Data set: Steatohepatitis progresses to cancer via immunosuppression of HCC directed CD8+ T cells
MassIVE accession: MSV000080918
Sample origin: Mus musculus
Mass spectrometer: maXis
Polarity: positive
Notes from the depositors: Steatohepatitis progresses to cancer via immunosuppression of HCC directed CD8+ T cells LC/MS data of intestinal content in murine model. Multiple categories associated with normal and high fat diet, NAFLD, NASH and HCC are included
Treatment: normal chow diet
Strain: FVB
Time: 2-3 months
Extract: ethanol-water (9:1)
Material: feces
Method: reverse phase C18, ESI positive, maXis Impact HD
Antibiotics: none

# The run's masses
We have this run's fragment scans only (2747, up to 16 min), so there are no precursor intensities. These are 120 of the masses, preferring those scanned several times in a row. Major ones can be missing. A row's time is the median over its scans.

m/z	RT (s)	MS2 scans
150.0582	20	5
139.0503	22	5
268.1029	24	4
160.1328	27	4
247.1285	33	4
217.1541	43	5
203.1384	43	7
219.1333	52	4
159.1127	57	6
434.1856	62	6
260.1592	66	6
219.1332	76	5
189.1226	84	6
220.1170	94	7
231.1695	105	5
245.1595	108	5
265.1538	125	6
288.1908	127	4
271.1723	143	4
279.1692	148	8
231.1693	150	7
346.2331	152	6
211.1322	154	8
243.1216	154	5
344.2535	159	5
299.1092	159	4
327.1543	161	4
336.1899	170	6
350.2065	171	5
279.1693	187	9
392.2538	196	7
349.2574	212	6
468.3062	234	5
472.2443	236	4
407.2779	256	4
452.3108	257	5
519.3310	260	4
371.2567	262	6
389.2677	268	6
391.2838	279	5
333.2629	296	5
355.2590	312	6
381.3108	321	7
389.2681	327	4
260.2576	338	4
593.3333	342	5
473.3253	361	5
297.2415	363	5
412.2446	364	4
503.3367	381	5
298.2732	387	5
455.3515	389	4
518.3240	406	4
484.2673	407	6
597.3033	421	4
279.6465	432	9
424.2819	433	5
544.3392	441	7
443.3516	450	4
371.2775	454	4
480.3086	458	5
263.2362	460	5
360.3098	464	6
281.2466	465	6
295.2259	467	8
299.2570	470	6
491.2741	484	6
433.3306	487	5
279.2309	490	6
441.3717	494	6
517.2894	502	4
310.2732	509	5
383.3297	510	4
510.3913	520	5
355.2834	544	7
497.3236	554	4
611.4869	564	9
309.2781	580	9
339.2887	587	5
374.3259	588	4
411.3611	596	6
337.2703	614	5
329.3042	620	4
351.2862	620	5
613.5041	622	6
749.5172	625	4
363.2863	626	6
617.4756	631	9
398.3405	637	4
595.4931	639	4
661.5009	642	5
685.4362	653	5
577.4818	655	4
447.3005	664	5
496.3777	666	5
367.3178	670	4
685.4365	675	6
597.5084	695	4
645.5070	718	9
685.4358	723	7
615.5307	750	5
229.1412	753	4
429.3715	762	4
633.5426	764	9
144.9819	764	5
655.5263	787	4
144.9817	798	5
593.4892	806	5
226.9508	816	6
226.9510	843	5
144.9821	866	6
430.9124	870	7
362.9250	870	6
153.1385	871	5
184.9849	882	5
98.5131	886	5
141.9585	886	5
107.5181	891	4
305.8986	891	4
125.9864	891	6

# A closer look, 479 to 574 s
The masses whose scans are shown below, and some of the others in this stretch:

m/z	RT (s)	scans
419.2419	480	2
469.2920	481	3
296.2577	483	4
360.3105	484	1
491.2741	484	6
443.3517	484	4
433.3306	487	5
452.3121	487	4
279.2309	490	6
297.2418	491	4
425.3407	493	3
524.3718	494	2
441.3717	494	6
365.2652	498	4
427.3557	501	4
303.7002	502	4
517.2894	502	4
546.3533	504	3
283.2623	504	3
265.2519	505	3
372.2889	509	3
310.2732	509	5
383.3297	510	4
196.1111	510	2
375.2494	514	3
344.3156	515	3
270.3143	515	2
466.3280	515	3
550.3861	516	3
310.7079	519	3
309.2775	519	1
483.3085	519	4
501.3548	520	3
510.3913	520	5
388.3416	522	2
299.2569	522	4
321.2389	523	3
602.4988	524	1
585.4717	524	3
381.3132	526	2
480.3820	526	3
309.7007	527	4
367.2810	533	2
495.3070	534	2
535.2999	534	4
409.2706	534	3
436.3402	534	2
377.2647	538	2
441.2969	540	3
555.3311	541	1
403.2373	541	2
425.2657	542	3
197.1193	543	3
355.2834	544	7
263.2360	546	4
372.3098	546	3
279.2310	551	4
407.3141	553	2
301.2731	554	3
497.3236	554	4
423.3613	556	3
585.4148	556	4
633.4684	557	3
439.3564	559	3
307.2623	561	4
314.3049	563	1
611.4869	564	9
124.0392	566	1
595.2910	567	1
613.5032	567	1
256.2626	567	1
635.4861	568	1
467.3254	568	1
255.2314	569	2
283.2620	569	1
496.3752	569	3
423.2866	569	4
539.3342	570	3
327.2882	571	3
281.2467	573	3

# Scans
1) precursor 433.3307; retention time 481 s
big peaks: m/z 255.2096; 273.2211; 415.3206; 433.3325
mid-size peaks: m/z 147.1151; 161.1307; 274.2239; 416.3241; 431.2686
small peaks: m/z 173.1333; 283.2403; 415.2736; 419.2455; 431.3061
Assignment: C27H45O4+; most likely C27H44O4 as [M+H]+. No structure assigned. This scan alone may not settle the call. (p = 0.73).
Fragment ions: 173.1333: C13H17+; 255.2096: C19H27+; 273.2211: C19H29O+; 415.3206: C27H43O3+; 433.3325: C27H45O4+ (precursor)
Ranked candidates for C27H44O4 [M+H]+: CC1COC(C2(O)OC3CC4C5CCC6CC(O)CCC6(C)C5CCC4(C)C3C2C)C1: 0.13; CC1COC2(OC3CC4C5CCC6CC(O)CCC6(C)C5CCC4(C)C3C2C)C1CO: 0.09; CC1COC2(OC3CC4C5CCC6CC(O)CCC6(C)C5CCC4(C)C3C2C)C(O)C1: 0.05; not listed: 0.73

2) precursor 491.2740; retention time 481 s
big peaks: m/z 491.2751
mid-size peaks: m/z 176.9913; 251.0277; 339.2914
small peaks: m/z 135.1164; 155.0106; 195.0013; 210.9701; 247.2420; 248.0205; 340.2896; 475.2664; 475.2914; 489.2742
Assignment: Tentative composition C22H45NaO8P+. This scan alone may not settle the call.

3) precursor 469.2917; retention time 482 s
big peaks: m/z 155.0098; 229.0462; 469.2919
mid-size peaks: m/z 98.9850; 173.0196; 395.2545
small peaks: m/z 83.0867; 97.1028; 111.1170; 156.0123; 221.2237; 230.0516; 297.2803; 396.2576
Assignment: Lipid LPG O-16:1 (C22H45O8P, [M+H]+); chains and positions are not fixed. (p = 0.94).
Fragment ions: 98.9850: H4O4P+; 155.0098: C3H8O5P+; 229.0462: C6H14O7P+; 297.2803: C19H37O2+; 395.2545: C19H40O6P+; 469.2919: C22H46O8P+ (precursor)

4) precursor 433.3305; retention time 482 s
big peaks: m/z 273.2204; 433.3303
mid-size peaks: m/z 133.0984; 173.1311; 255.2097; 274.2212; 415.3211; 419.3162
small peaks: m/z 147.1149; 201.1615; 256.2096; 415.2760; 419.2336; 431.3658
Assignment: C27H45O4+; most likely C27H44O4 as [M+H]+. No structure assigned. (p = 0.79).
Fragment ions: 255.2097: C19H27+; 273.2204: C19H29O+; 415.3211: C27H43O3+; 419.3162: C26H43O4+; 433.3303: C27H45O4+ (precursor)
Ranked candidates for C27H44O4 [M+H]+: CC1COC(C2(O)OC3CC4C5CCC6CC(O)CCC6(C)C5CCC4(C)C3C2C)C1: 0.14; CC1COC2(OC3CC4C5CCC6CC(O)CCC6(C)C5CCC4(C)C3C2C)C1CO: 0.10; CC1COC2(OC3CC4C5CCC6CC(O)CCC6(C)C5CCC4(C)C3C2C)C(O)C1: 0.06; not listed: 0.70

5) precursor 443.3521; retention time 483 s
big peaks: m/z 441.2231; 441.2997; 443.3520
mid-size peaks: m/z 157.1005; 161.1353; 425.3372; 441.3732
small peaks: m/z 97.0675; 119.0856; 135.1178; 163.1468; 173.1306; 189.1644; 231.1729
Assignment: Tentative composition C29H47O3+. This scan alone may not settle the call. Much of the strong signal is not assigned to this ion.

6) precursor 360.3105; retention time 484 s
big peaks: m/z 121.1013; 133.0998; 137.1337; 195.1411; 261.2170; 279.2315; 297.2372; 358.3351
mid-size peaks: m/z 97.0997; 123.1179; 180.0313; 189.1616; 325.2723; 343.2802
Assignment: Tentative composition C20H42NO4+.

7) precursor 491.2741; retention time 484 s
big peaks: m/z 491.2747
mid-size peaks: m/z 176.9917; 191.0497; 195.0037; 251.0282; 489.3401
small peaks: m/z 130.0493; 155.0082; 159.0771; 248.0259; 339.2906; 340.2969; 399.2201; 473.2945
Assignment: Comes out with scan 3, and together they fit one molecule, C22H45O8P, as [M+H]+ there and [M+Na]+ here. The ion is then C22H45NaO8P+.

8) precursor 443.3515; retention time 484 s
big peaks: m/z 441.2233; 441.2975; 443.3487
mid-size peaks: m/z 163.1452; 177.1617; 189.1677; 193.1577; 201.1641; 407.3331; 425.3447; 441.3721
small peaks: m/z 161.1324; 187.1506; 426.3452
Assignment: The ion is C29H47O3+. This scan alone may not settle the call. Much of the strong signal is not assigned to this ion.

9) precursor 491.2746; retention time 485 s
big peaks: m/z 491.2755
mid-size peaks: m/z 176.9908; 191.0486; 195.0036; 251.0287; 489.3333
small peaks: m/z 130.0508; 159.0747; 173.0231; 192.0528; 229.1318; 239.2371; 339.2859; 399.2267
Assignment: Appears at about the same time as scan 3, and together they fit one molecule, C22H45O8P, as [M+H]+ there and [M+Na]+ here. That would make the ion C22H45NaO8P+.

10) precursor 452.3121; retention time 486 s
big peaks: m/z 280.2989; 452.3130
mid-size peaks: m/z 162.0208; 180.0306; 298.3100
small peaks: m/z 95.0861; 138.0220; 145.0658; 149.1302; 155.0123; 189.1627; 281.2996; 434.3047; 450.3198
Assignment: Tentative composition C22H47NO6P+. This scan alone may not settle the call. (p = 0.81).
Fragment ions: 95.0861: C7H11+; 280.2989: C19H38N+; 298.3100: C19H40NO+; 434.3047: C22H45NO5P+; 452.3130: C22H47NO6P+ (precursor)

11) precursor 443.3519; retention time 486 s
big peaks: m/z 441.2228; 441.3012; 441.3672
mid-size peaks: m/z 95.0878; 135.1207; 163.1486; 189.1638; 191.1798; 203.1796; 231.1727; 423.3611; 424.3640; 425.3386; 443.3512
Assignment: C29H47O3+; most likely C29H46O3 as [M+H]+. No structure assigned. Much of the strong signal is not assigned to this ion.

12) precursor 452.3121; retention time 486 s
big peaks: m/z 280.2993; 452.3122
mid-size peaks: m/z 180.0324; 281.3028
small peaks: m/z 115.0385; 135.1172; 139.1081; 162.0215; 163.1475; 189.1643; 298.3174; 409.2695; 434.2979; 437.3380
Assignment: Likely the lipid LPE O-17:1 (C22H46NO6P, [M+H]+). This scan alone may not settle the call. (p = 0.70).
Fragment ions: 115.0385: C5H7O3+; 135.1172: C10H15+; 163.1475: C12H19+; 189.1643: C14H21+; 280.2993: C19H38N+; 409.2695: C20H42O6P+; 452.3122: C22H47NO6P+ (precursor)

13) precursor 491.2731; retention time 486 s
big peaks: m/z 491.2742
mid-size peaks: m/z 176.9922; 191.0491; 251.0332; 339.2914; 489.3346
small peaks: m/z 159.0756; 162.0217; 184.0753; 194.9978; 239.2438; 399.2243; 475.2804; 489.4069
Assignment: Appears at about the same time as scan 3, and the two masses fit one molecule, C22H45O8P, as [M+H]+ there and [M+Na]+ here. Without that clue: Small ions: 159.0756 C6H11N2O3+.

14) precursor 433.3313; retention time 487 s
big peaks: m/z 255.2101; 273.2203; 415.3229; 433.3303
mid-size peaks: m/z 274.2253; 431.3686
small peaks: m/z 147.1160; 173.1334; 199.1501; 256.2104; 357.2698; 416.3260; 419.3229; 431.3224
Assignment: The ion is C27H45O4+. This scan alone may not settle the call. (p = 0.94).
Fragment ions: 147.1160: C11H15+; 173.1334: C13H17+; 255.2101: C19H27+; 273.2203: C19H29O+; 433.3303: C27H45O4+ (precursor)
Ranked candidates for C27H44O4 [M+H]+: CC1COC(C2(O)OC3CC4C5CCC6CC(O)CCC6(C)C5CCC4(C)C3C2C)C1: 0.11; CC1COC2(OC3CC4C5CCC6CC(O)CCC6(C)C5CCC4(C)C3C2C)C(O)C1: 0.06; CC1COC2(OC3CC4C5CCC6CC(O)CCC6(C)C5CCC4(C)C3C2C)C1CO: 0.05; Barbourgenin, CC1C2C(CC3C4CCC5CC(O)CCC5(C)C4CCC32C)OC12CCC(CO)CO2: 0.03; not listed: 0.75

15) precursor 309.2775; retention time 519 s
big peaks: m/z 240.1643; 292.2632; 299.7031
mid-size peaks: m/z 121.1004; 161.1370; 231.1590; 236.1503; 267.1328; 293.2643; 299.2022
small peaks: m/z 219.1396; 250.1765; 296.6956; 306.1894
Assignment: Tentative composition C20H37O2+. Much of the strong signal is not assigned to this ion.

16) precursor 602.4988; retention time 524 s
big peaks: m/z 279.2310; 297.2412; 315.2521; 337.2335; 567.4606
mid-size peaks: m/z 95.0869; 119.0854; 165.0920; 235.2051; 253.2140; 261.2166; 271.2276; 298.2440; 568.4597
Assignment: The ion is C34H68NO7+. (p = 0.97).
Fragment ions: 119.0854: C9H11+; 235.2051: C16H27O+; 271.2276: C16H31O3+; 279.2310: C18H31O2+; 297.2412: C18H33O3+; 315.2521: C18H35O4+; 567.4606: C34H63O6+; 568.4597: C33H62NO6+

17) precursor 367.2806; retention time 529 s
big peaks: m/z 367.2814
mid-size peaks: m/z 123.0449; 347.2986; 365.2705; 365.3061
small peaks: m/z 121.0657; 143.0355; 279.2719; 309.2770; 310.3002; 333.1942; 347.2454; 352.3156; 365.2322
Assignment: Tentative composition C20H40NaO4+. Another ion of the same compound would help confirm this.

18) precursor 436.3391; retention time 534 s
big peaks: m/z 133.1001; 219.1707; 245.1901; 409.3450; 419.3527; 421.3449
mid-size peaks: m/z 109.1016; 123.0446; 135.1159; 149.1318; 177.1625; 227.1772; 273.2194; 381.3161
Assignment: Tentative composition C26H46NO4+. This scan alone may not settle the call.

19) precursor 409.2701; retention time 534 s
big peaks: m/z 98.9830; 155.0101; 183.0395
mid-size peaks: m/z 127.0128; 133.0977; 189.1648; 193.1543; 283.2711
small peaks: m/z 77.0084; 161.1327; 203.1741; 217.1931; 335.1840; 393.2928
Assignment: Small ions: 161.1327 C12H17+.

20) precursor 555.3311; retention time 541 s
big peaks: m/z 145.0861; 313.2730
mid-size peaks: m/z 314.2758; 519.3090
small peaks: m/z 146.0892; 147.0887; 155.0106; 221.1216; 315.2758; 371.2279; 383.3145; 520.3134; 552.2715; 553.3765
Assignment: C26H52O10P+; most likely C26H51O10P as [M+H]+. No structure assigned. (p = 0.76). Class: Glycerophospholipids.
Fragment ions: 145.0861: C7H13O3+; 313.2730: C19H37O3+; 383.3145: C23H43O4+; 519.3090: C26H48O8P+

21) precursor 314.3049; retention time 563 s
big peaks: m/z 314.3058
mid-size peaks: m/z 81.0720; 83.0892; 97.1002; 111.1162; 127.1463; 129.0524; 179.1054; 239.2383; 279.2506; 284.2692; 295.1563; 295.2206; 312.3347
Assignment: Tentative composition C19H40NO2+.

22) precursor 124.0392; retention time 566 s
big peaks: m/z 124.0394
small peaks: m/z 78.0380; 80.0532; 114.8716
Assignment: The ion is C6H6NO2+.

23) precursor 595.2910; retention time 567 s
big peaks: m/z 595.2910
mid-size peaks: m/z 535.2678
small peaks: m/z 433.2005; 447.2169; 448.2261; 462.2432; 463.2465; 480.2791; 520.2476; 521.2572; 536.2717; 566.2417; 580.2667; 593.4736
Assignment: Tentative composition C35H39N4O5+. This scan alone may not settle the call. (p = 0.81).
Fragment ions: 448.2261: C31H30NO2+; 462.2432: C32H32NO2+; 480.2791: C32H36N2O2+•; 520.2476: C34H34NO4+; 535.2678: C33H35N4O3+; 580.2667: C34H36N4O5+•; 595.2910: C35H39N4O5+ (precursor)

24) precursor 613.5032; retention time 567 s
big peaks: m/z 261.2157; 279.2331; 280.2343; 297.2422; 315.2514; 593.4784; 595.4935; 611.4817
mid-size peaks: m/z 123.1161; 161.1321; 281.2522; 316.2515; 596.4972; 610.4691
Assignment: Tentative composition C36H69O7+. (p = 0.87).
Fragment ions: 123.1161: C9H15+; 161.1321: C12H17+; 279.2331: C18H31O2+; 297.2422: C18H33O3+; 315.2514: C18H35O4+; 595.4935: C36H67O6+

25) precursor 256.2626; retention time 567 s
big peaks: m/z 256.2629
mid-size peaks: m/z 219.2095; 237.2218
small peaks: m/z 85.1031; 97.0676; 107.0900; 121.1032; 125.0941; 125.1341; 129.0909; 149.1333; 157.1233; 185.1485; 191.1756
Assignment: Tentative composition C16H34NO+.

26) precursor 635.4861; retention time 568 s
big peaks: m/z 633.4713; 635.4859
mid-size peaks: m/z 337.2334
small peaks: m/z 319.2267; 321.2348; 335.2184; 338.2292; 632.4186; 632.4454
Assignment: Tentative composition C36H68NaO7+. Another ion of the same compound would help confirm this.

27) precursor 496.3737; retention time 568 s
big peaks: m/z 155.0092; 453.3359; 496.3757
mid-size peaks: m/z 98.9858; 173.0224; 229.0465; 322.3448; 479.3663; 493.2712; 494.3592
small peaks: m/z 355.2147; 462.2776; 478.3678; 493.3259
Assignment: Tentative composition C25H55NO6P+. This scan alone may not settle the call.

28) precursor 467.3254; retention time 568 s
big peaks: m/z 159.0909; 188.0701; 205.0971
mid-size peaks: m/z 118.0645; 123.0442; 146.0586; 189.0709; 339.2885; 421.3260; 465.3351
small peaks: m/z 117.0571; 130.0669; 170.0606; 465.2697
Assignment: C29H43N2O3+; most likely C29H42N2O3 as [M+H]+. No structure assigned. (p = 0.82). Class: Carboxylic acids and derivatives.
Fragment ions: 118.0645: C8H8N+; 123.0442: C7H7O2+; 159.0909: C10H11N2+; 170.0606: C11H8NO+; 188.0701: C11H10NO2+; 205.0971: C11H13N2O2+; 339.2885: C21H39O3+

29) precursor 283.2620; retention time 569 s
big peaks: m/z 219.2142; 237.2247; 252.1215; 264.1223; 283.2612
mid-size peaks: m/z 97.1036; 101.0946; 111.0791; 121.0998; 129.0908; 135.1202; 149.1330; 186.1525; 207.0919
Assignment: No annotation.

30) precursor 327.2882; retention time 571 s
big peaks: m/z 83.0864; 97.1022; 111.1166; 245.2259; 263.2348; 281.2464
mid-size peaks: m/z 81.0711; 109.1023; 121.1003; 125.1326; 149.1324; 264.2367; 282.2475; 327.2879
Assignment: The ion is C20H39O3+. This scan alone may not settle the call. (p = 0.94).
Fragment ions: 83.0864: C6H11+; 111.1166: C8H15+; 121.1003: C9H13+; 125.1326: C9H17+; 149.1324: C11H17+; 245.2259: C18H29+; 281.2464: C18H33O2+; 327.2879: C20H39O3+ (precursor)

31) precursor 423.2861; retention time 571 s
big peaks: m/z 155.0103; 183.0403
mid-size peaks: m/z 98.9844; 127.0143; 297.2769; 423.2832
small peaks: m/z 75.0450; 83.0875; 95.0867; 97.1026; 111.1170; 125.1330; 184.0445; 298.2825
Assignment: Tentative composition C21H44O6P+. This scan alone may not settle the call.

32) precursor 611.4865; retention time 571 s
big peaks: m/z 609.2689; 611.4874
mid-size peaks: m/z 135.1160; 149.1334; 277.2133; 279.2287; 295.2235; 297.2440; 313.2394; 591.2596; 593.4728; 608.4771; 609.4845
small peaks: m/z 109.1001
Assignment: Tentative composition C36H67O7+. This scan alone may not settle the call. Much of the strong signal is not assigned to this ion.

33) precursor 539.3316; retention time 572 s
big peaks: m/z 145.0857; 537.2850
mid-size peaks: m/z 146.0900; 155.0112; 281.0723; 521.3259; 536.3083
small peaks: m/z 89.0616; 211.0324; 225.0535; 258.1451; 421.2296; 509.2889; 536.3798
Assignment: Tentative composition C26H52O9P+.
Fragment ions: 145.0857: C7H13O3+; 155.0112: C3H8O5P+; 509.2889: C24H46O9P+; 521.3259: C26H50O8P+

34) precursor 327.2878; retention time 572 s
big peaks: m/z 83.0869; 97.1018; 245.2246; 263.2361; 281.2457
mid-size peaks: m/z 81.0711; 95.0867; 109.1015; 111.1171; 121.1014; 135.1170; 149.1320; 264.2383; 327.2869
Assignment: The ion is C20H39O3+. This scan alone may not settle the call. (p = 0.94).
Fragment ions: 97.1018: C7H13+; 109.1015: C8H13+; 111.1171: C8H15+; 121.1014: C9H13+; 135.1170: C10H15+; 149.1320: C11H17+; 263.2361: C18H31O+; 327.2869: C20H39O3+ (precursor)

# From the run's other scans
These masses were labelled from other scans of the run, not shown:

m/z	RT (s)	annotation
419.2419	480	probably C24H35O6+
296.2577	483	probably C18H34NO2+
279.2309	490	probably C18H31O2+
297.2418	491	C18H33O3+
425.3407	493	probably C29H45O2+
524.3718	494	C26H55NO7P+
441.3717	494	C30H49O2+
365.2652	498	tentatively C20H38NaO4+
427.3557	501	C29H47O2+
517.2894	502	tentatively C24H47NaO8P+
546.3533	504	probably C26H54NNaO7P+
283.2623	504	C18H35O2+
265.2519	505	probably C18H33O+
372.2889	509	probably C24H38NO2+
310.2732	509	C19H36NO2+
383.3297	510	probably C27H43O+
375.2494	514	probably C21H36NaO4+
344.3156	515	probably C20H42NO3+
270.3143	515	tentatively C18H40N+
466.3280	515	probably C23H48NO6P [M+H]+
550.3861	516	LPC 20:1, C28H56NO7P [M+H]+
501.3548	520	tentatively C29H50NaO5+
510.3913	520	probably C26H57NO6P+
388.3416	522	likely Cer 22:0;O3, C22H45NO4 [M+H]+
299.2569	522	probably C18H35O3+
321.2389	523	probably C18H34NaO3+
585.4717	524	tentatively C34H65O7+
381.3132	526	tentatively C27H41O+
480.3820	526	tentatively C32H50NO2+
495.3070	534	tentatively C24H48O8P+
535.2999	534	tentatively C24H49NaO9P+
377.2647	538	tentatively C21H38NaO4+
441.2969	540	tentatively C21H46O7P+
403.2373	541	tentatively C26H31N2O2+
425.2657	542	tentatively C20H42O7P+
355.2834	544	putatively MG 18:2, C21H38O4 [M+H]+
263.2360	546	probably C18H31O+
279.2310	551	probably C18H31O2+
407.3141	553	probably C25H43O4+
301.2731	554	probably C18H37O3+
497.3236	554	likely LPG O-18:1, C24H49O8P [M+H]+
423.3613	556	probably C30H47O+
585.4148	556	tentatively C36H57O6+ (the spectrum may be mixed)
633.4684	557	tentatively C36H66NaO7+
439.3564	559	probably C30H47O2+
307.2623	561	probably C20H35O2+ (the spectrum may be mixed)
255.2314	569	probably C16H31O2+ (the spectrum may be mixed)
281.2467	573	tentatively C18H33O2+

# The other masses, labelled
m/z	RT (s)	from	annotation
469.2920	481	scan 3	LPG O-16:1, C22H45O8P [M+H]+
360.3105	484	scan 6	tentatively C20H42NO4+
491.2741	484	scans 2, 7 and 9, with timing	probably [M+Na]+ of the molecule that gives 469.2920 (LPG O-16:1)
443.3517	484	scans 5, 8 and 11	probably C29H46O3 [M+H]+ (the spectrum may be mixed)
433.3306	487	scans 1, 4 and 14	probably C27H44O4 [M+H]+
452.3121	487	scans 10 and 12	likely LPE O-17:1, C22H46NO6P [M+H]+
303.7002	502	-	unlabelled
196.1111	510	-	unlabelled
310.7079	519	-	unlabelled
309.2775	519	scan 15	tentatively C20H37O2+ (the spectrum may be mixed)
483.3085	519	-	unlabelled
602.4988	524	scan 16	C34H68NO7+
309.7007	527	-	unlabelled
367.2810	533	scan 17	tentatively C20H40NaO4+
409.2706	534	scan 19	unlabelled
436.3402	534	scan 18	tentatively C26H46NO4+
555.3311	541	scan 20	probably C26H51O10P [M+H]+
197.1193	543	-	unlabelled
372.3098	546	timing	probably [M+NH4]+ of the molecule that gives 355.2834 (putatively MG 18:2)
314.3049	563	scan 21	tentatively C19H40NO2+
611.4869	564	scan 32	tentatively C36H67O7+ (the spectrum may be mixed)
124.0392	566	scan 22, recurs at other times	probably C6H6NO2+ (perhaps background, or a peak's tail)
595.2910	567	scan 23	tentatively C35H39N4O5+
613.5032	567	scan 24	tentatively C36H69O7+
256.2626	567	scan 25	tentatively C16H34NO+
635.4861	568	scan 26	tentatively C36H68NaO7+
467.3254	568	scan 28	probably C29H42N2O3 [M+H]+
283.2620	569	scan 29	unlabelled
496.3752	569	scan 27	tentatively C25H55NO6P+
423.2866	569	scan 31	tentatively C21H44O6P+
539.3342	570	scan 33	tentatively C26H52O9P+
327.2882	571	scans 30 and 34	probably C20H39O3+

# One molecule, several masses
- At 481 s, 2 masses probably come from one molecule, LPG O-16:1 (C22H45O8P): 469.2920 [M+H]+ and 491.2741 [M+Na]+.
- At 544 s, 2 masses probably come from one molecule, putatively MG 18:2 (C21H38O4): 355.2834 [M+H]+ and 372.3098 [M+NH4]+.